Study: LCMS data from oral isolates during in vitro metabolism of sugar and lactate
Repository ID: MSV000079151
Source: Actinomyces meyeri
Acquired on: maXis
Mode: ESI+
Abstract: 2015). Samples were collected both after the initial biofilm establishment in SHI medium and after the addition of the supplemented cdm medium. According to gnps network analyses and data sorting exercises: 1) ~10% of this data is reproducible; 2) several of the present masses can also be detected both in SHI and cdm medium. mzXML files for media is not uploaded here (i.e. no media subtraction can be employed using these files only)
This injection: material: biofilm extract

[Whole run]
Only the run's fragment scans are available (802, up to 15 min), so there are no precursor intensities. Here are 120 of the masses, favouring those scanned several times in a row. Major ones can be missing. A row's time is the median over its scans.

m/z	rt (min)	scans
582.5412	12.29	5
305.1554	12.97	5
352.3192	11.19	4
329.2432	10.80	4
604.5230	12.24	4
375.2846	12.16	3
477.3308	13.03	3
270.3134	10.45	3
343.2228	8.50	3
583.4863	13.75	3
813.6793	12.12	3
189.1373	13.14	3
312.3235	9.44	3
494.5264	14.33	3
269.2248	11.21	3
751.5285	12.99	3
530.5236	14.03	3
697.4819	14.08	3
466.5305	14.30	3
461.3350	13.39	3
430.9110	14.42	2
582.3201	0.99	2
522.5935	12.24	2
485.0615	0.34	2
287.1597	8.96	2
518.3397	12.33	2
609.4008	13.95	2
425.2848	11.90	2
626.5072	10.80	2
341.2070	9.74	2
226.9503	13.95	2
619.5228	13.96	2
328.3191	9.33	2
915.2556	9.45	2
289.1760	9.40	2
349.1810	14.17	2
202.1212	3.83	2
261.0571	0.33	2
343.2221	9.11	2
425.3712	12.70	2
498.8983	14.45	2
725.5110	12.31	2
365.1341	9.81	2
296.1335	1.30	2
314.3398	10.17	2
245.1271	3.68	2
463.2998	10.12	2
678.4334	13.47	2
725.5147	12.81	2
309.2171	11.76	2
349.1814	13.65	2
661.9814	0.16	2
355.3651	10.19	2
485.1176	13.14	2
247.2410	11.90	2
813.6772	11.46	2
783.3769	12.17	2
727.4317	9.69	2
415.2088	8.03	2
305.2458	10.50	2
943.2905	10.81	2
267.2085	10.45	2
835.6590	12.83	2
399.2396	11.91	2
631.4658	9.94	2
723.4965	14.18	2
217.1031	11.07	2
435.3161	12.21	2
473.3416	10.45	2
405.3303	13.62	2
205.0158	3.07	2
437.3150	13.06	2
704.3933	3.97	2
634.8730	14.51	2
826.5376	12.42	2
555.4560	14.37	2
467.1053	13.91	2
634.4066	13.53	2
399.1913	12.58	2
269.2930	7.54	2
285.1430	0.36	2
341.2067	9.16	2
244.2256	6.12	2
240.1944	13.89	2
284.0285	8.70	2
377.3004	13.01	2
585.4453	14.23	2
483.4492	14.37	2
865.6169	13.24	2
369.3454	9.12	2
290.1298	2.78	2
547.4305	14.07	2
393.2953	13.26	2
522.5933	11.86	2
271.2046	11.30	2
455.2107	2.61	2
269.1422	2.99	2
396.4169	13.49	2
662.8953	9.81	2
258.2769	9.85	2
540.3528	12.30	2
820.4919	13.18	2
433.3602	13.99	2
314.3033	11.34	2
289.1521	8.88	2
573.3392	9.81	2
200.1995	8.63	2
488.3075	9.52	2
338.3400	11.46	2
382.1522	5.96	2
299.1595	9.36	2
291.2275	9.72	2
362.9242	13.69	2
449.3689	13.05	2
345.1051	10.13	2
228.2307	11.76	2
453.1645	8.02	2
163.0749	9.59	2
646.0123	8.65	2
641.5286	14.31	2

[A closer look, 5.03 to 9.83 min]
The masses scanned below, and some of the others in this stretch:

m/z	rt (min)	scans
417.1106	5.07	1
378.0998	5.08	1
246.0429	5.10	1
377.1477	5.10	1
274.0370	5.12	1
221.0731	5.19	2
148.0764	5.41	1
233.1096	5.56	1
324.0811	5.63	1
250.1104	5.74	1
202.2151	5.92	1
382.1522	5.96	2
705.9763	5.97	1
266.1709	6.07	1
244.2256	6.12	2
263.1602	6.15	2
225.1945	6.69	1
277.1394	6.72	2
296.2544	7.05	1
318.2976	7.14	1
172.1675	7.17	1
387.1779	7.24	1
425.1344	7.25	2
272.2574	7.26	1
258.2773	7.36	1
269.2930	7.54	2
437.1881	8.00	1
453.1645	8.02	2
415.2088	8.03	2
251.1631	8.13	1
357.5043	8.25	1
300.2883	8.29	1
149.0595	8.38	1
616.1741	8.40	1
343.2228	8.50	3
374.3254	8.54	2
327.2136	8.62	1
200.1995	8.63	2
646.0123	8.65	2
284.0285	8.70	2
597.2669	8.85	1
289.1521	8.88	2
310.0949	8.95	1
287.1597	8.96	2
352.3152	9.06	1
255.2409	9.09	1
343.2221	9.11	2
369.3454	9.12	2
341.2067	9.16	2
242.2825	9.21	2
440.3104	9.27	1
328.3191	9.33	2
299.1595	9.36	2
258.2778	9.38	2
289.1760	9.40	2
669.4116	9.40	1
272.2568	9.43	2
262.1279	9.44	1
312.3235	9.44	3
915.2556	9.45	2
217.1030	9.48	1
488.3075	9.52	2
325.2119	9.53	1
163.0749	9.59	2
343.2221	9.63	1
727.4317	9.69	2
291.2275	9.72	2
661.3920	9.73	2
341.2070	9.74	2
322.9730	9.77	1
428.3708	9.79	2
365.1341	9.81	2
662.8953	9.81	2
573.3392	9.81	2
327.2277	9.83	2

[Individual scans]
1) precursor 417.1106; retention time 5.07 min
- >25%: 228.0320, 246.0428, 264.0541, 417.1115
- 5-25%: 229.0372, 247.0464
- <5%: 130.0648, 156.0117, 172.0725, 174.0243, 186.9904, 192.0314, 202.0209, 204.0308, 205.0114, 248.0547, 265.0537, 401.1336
Candidate ion formulas, none certain: C15H21N4O8S+ 0.10. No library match.

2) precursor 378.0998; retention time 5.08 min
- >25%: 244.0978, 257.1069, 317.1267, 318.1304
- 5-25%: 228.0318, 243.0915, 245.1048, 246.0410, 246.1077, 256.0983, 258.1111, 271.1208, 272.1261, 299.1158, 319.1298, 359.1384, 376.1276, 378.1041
Candidate ion formulas, none certain: C18H20NO6S+ 0.18. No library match.

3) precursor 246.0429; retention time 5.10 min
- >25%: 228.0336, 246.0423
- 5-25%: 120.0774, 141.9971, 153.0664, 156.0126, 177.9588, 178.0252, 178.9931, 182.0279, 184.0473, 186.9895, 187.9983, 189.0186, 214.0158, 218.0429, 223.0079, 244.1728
Losses from the precursor: CH4O to 214.0158. Candidate ion formulas, none certain: C9H12NO5S+ 0.17. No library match.

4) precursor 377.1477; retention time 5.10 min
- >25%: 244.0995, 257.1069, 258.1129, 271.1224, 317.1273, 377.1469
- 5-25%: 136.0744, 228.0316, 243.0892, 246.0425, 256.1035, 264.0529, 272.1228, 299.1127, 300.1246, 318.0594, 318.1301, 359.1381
C22H21N2O4+; most likely C22H20N2O4 as [M+H]+. No structure assigned. Confidence 0.93. Likely class: Indoles and derivatives.
Peaks: m/z 136.0744 C8H10NO+; m/z 243.0892 C17H11N2+; m/z 257.1069 C18H13N2+; m/z 271.1224 C19H15N2+; m/z 317.1273 C20H17N2O2+ (C2H4O2 lost); m/z 359.1381 C22H19N2O3+ (H2O lost); m/z 377.1469 C22H21N2O4+ (precursor)
Chance of each structure for C22H20N2O4 [M+H]+: 0.11 O=C(O)CCc1c(-c2[nH]c3ccccc3c2CCC(=O)O)[nH]c2ccccc12 (in silico); 0.89 none of these

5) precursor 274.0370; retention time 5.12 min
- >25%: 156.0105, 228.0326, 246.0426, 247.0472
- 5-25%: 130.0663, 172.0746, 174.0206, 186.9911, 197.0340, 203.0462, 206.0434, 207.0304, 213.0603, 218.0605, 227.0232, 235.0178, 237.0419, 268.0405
Losses from the precursor: CO to 246.0426. Candidate ion formulas, none certain: C10H12NO6S+ 0.13. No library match.

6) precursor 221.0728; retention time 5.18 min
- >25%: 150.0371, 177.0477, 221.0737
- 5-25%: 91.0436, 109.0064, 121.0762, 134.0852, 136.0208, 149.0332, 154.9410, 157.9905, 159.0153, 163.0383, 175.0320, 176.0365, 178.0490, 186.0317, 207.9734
Likely 2-(4-Morpholinyl)benzothiazole, c1ccc2sc(N3CCOCC3)nc2c1 (C11H12N2OS, [M+H]+). Confidence 0.87. Likely class: Benzothiazoles. A better scan would help confirm this.
Peaks: m/z 121.0762 C7H9N2+ (C4H4OS lost); m/z 136.0208 C7H6NS+ (*c1nc2ccccc2s1); m/z 150.0371 C8H8NS+ (C3H5NO lost); m/z 175.0320 C9H7N2S+ (C2H6O lost); m/z 177.0477 C9H9N2S+ (C2H4O lost); m/z 221.0737 C11H13N2OS+ (precursor)
Chance of each structure for C11H12N2OS [M+H]+: 0.87 2-(4-Morpholinyl)benzothiazole, c1ccc2sc(N3CCOCC3)nc2c1; 0.13 none of these

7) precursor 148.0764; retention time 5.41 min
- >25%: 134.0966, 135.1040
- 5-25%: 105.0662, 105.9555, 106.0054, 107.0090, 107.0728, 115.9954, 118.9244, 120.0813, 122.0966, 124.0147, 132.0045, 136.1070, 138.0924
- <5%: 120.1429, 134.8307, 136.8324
Losses from the precursor: CO to 120.0813. Formula: undetermined. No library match.

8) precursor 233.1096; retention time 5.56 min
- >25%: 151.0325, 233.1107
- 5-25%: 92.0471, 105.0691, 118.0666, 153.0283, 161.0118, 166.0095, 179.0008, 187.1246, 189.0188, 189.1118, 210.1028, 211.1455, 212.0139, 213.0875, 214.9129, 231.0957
Likely N-Cyclohexyl-1,3-benzothiazol-2-amine, c1ccc2sc(NC3CCCCC3)nc2c1 (C13H16N2S, [M+H]+). Confidence 0.72. Likely class: Benzothiazoles. A better scan would help confirm this.
Peaks: m/z 105.0691 C8H9+; m/z 151.0325 C7H7N2S+ (*Nc1nc2ccccc2s1); m/z 187.1246 C12H15N2+ (CH2S lost); m/z 233.1107 C13H17N2S+ (precursor)
Chance of each structure for C13H16N2S [M+H]+: 0.72 N-Cyclohexyl-1,3-benzothiazol-2-amine, c1ccc2sc(NC3CCCCC3)nc2c1; 0.28 none of these

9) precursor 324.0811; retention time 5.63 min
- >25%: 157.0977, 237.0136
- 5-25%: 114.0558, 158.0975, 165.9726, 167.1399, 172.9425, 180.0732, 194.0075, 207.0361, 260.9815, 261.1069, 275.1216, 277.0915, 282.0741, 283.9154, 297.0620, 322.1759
Low-mass fragments fit 114.0558 C5H8NO2+. Candidate ion formulas, none certain: C11H15N3NaO7+ 0.10. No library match.

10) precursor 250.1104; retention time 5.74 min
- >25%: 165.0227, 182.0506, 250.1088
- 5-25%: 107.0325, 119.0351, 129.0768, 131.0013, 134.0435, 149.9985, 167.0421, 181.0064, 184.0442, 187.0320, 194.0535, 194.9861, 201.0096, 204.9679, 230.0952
Ion formula probably C11H16N5S+. A better scan would help confirm this.

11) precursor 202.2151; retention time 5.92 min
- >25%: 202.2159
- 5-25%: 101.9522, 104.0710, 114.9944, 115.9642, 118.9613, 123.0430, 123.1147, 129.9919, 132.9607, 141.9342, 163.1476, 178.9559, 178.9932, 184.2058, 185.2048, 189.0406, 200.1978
Ion formula probably C12H28NO+. A better scan would help confirm this.

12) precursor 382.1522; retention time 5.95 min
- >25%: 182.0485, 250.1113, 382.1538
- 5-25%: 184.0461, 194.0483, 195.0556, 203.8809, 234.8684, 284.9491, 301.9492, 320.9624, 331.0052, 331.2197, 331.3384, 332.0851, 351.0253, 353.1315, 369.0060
Tentatively CSc1nc(NCC=C(C)C)c2ncn(C3OC(CO)C(O)C3O)c2n1 (C16H23N5O4S, [M+H]+). A better scan would help confirm this. Confidence 0.62.
Peaks: m/z 184.0461 C5H6N5O3+; m/z 250.1113 C11H16N5S+; m/z 382.1538 C16H24N5O4S+ (precursor)
Chance of each structure for C16H23N5O4S [M+H]+: 0.62 CSc1nc(NCC=C(C)C)c2ncn(C3OC(CO)C(O)C3O)c2n1; 0.38 none of these

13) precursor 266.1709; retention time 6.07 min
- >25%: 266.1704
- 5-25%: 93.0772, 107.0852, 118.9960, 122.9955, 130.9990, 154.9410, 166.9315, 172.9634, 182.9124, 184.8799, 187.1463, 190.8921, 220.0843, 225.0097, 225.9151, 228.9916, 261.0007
The ion is C13H25NNaO3+. Another ion of the same compound would help confirm this.

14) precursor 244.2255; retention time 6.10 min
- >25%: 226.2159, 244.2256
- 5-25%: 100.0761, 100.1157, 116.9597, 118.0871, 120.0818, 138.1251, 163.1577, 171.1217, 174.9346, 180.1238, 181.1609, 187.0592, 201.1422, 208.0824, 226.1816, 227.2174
Ion formula probably C14H30NO2+. A better scan would help confirm this. Confidence 0.88.
Peaks: m/z 100.0761 C5H10NO+; m/z 118.0871 C5H12NO2+; m/z 226.2159 C14H28NO+ (H2O lost); m/z 244.2256 C14H30NO2+ (precursor)

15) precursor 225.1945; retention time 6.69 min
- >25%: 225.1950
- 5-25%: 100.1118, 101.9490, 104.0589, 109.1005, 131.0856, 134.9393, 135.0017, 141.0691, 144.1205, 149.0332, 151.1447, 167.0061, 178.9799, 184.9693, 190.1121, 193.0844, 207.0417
Ion formula probably C13H25N2O+. A better scan would help confirm this. Much of the strong signal is not assigned to this ion.

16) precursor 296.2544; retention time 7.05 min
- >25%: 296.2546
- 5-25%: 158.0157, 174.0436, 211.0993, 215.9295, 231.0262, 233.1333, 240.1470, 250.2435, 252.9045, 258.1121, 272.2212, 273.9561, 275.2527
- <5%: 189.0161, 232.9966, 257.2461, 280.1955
Ion formula probably C16H35NNaO2+. Another ion of the same compound would help confirm this.

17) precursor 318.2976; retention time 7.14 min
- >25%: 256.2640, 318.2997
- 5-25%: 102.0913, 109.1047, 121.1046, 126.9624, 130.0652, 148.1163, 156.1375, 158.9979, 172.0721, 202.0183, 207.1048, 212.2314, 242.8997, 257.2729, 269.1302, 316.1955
Ion formula probably C18H40NO3+. A better scan would help confirm this.

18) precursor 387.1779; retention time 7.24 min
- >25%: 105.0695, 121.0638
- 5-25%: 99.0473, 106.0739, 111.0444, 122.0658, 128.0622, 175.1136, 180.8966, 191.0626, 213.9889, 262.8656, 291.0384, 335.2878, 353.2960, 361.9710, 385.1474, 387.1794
Ion formula probably C22H27O6+. A better scan would help confirm this. Confidence 0.71.
Peaks: m/z 105.0695 C8H9+; m/z 111.0444 C6H7O2+; m/z 121.0638 C8H9O+; m/z 387.1794 C22H27O6+ (precursor)
Chance of each structure for C22H26O6 [M+H]+: 0.28 Cc1ccc(C2OC3COC(c4ccc(C)cc4)OC3C(C(O)CO)O2)cc1; 0.05 Cc1cccc(C2OC3COC(c4cccc(C)c4)OC3C(C(O)CO)O2)c1; 0.03 Cc1ccc(C2OC3COC(c4ccccc4C)OC3C(C(O)CO)O2)cc1; 0.64 none of these

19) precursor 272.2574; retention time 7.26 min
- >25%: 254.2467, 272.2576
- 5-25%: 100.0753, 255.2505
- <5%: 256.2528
C16H34NO2+; most likely C16H33NO2 as [M+H]+. No structure assigned. Confidence 0.97.
Peaks: m/z 100.0753 C5H10NO+; m/z 254.2467 C16H32NO+ (H2O lost); m/z 272.2576 C16H34NO2+ (precursor)

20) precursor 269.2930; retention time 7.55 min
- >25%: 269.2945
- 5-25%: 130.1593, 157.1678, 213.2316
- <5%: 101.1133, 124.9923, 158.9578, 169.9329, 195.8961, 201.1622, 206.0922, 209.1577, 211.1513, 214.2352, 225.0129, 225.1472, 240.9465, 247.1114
Low-mass fragments fit 157.1678 C9H21N2+, 130.1593 C8H20N+. Formula: undetermined. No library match.

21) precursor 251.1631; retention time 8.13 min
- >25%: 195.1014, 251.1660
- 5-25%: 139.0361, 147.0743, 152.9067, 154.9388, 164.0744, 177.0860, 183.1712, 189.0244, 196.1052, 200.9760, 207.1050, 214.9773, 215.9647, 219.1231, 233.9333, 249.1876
Formula: undetermined. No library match.

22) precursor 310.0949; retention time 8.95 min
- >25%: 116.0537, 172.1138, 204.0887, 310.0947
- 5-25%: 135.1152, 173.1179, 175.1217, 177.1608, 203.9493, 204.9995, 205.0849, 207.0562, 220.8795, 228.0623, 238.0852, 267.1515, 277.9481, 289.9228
Candidate ion formulas, none certain: C15H20NO2S2+ 0.11. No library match.

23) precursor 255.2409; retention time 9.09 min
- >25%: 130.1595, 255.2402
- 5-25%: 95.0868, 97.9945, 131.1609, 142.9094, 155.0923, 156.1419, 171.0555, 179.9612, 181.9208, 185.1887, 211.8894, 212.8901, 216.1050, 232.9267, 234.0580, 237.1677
Low-mass fragments fit 130.1595 C8H20N+. Formula: undetermined. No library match.

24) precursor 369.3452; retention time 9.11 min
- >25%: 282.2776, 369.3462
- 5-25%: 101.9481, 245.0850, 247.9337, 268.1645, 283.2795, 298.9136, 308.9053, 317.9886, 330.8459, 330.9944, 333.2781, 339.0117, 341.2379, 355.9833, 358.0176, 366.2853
Ion formula probably C22H45N2O2+. A better scan would help confirm this. Confidence 0.56.
Peaks: m/z 282.2776 C18H36NO+ (C4H9NO lost); m/z 369.3462 C22H45N2O2+ (precursor)
Chance of each structure for C22H44N2O2 [M+H]+: 0.10 N-(2-morpholin-4-ylethyl)hexadecanamide, CCCCCCCCCCCCCCCC(=O)NCCN1CCOCC1; 0.90 none of these

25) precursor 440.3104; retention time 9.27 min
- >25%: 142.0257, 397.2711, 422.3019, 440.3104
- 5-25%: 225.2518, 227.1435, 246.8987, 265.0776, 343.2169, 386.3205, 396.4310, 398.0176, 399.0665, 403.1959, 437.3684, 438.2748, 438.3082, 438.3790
Candidate ion formulas, none certain: C21H47NO6P+ 0.11. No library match.

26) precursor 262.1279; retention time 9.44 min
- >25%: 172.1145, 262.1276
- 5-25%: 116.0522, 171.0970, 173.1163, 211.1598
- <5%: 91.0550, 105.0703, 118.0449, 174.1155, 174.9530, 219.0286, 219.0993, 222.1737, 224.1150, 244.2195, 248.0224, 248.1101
Ion formula probably C12H24NOS2+. Confidence 0.51.
Peaks: m/z 91.0550 C7H7+; m/z 116.0522 C5H10NS+; m/z 172.1145 C9H18NS+ (C3H6OS lost); m/z 224.1150 C9H22NOS2+ (C3H2 lost); m/z 262.1276 C12H24NOS2+ (precursor)

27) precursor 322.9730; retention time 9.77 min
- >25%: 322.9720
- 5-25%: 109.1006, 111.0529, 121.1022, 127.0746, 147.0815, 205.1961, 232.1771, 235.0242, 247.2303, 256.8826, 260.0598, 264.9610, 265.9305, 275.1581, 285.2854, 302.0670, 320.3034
Ion formula probably C14H8N2NaS3+. Another ion of the same compound would help confirm this. Much of the strong signal is not assigned to this ion.

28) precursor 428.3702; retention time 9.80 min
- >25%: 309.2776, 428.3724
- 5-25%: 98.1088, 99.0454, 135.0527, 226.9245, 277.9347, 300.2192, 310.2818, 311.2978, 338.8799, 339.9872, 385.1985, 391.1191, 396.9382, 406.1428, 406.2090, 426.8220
Ion formula probably C25H50NO4+. A better scan would help confirm this. Confidence 0.76.
Peaks: m/z 99.0454 C5H7O2+; m/z 300.2192 C16H30NO4+; m/z 309.2776 C20H37O2+; m/z 428.3724 C25H50NO4+ (precursor)

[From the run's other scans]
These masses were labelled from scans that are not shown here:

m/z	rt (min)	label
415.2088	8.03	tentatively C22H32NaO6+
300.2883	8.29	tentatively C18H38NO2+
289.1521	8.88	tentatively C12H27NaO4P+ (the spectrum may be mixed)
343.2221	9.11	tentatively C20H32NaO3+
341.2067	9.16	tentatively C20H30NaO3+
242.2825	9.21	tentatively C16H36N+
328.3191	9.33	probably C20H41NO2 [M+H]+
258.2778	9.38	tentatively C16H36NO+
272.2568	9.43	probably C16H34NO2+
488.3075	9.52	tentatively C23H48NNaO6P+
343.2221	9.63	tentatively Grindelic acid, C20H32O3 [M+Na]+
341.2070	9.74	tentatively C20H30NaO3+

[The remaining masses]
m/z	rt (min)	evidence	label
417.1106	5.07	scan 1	unlabelled
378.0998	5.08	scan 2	unlabelled
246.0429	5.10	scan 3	unlabelled
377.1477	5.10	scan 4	probably C22H20N2O4 [M+H]+
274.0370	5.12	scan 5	unlabelled
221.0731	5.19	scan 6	likely 2-(4-Morpholinyl)benzothiazole, C11H12N2OS [M+H]+, usually a lab contaminant
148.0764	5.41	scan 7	unlabelled
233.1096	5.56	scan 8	likely N-Cyclohexyl-1,3-benzothiazol-2-amine, C13H16N2S [M+H]+, usually a lab contaminant
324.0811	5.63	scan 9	unlabelled
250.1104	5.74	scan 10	tentatively C11H16N5S+
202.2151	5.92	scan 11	tentatively C12H28NO+
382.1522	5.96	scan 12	tentatively CSc1nc(NCC=C(C)C)c2ncn(C3OC(CO)C(O)C3O)c2n1, C16H23N5O4S [M+H]+
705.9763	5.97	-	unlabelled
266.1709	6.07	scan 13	probably C13H25NNaO3+
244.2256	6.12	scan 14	tentatively C14H30NO2+
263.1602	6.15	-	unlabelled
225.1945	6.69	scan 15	tentatively C13H25N2O+ (the spectrum may be mixed)
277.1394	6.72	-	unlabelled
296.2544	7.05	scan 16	tentatively C16H35NNaO2+
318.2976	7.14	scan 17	tentatively C18H40NO3+
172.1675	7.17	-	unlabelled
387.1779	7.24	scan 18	tentatively C22H27O6+
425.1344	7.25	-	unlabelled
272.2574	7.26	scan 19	probably C16H33NO2 [M+H]+
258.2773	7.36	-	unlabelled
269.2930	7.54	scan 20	unlabelled
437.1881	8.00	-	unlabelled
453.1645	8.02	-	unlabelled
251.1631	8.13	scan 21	unlabelled
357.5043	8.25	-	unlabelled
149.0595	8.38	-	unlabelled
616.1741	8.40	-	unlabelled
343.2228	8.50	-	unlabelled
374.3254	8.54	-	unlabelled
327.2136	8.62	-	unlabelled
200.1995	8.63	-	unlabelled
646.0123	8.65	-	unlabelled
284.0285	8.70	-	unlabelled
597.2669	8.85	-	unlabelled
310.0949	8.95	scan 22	unlabelled
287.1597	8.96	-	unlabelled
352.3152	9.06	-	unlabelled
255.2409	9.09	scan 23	unlabelled
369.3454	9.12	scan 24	tentatively C22H45N2O2+
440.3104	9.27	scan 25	unlabelled
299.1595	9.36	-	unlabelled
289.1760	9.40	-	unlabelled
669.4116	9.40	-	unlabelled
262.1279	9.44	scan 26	tentatively C12H24NOS2+
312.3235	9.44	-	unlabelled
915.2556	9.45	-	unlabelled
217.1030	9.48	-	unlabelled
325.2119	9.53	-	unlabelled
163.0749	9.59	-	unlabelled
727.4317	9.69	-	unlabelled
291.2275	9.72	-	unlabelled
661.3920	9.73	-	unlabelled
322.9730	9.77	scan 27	tentatively C14H8N2NaS3+ (the spectrum may be mixed)
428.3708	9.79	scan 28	tentatively C25H50NO4+
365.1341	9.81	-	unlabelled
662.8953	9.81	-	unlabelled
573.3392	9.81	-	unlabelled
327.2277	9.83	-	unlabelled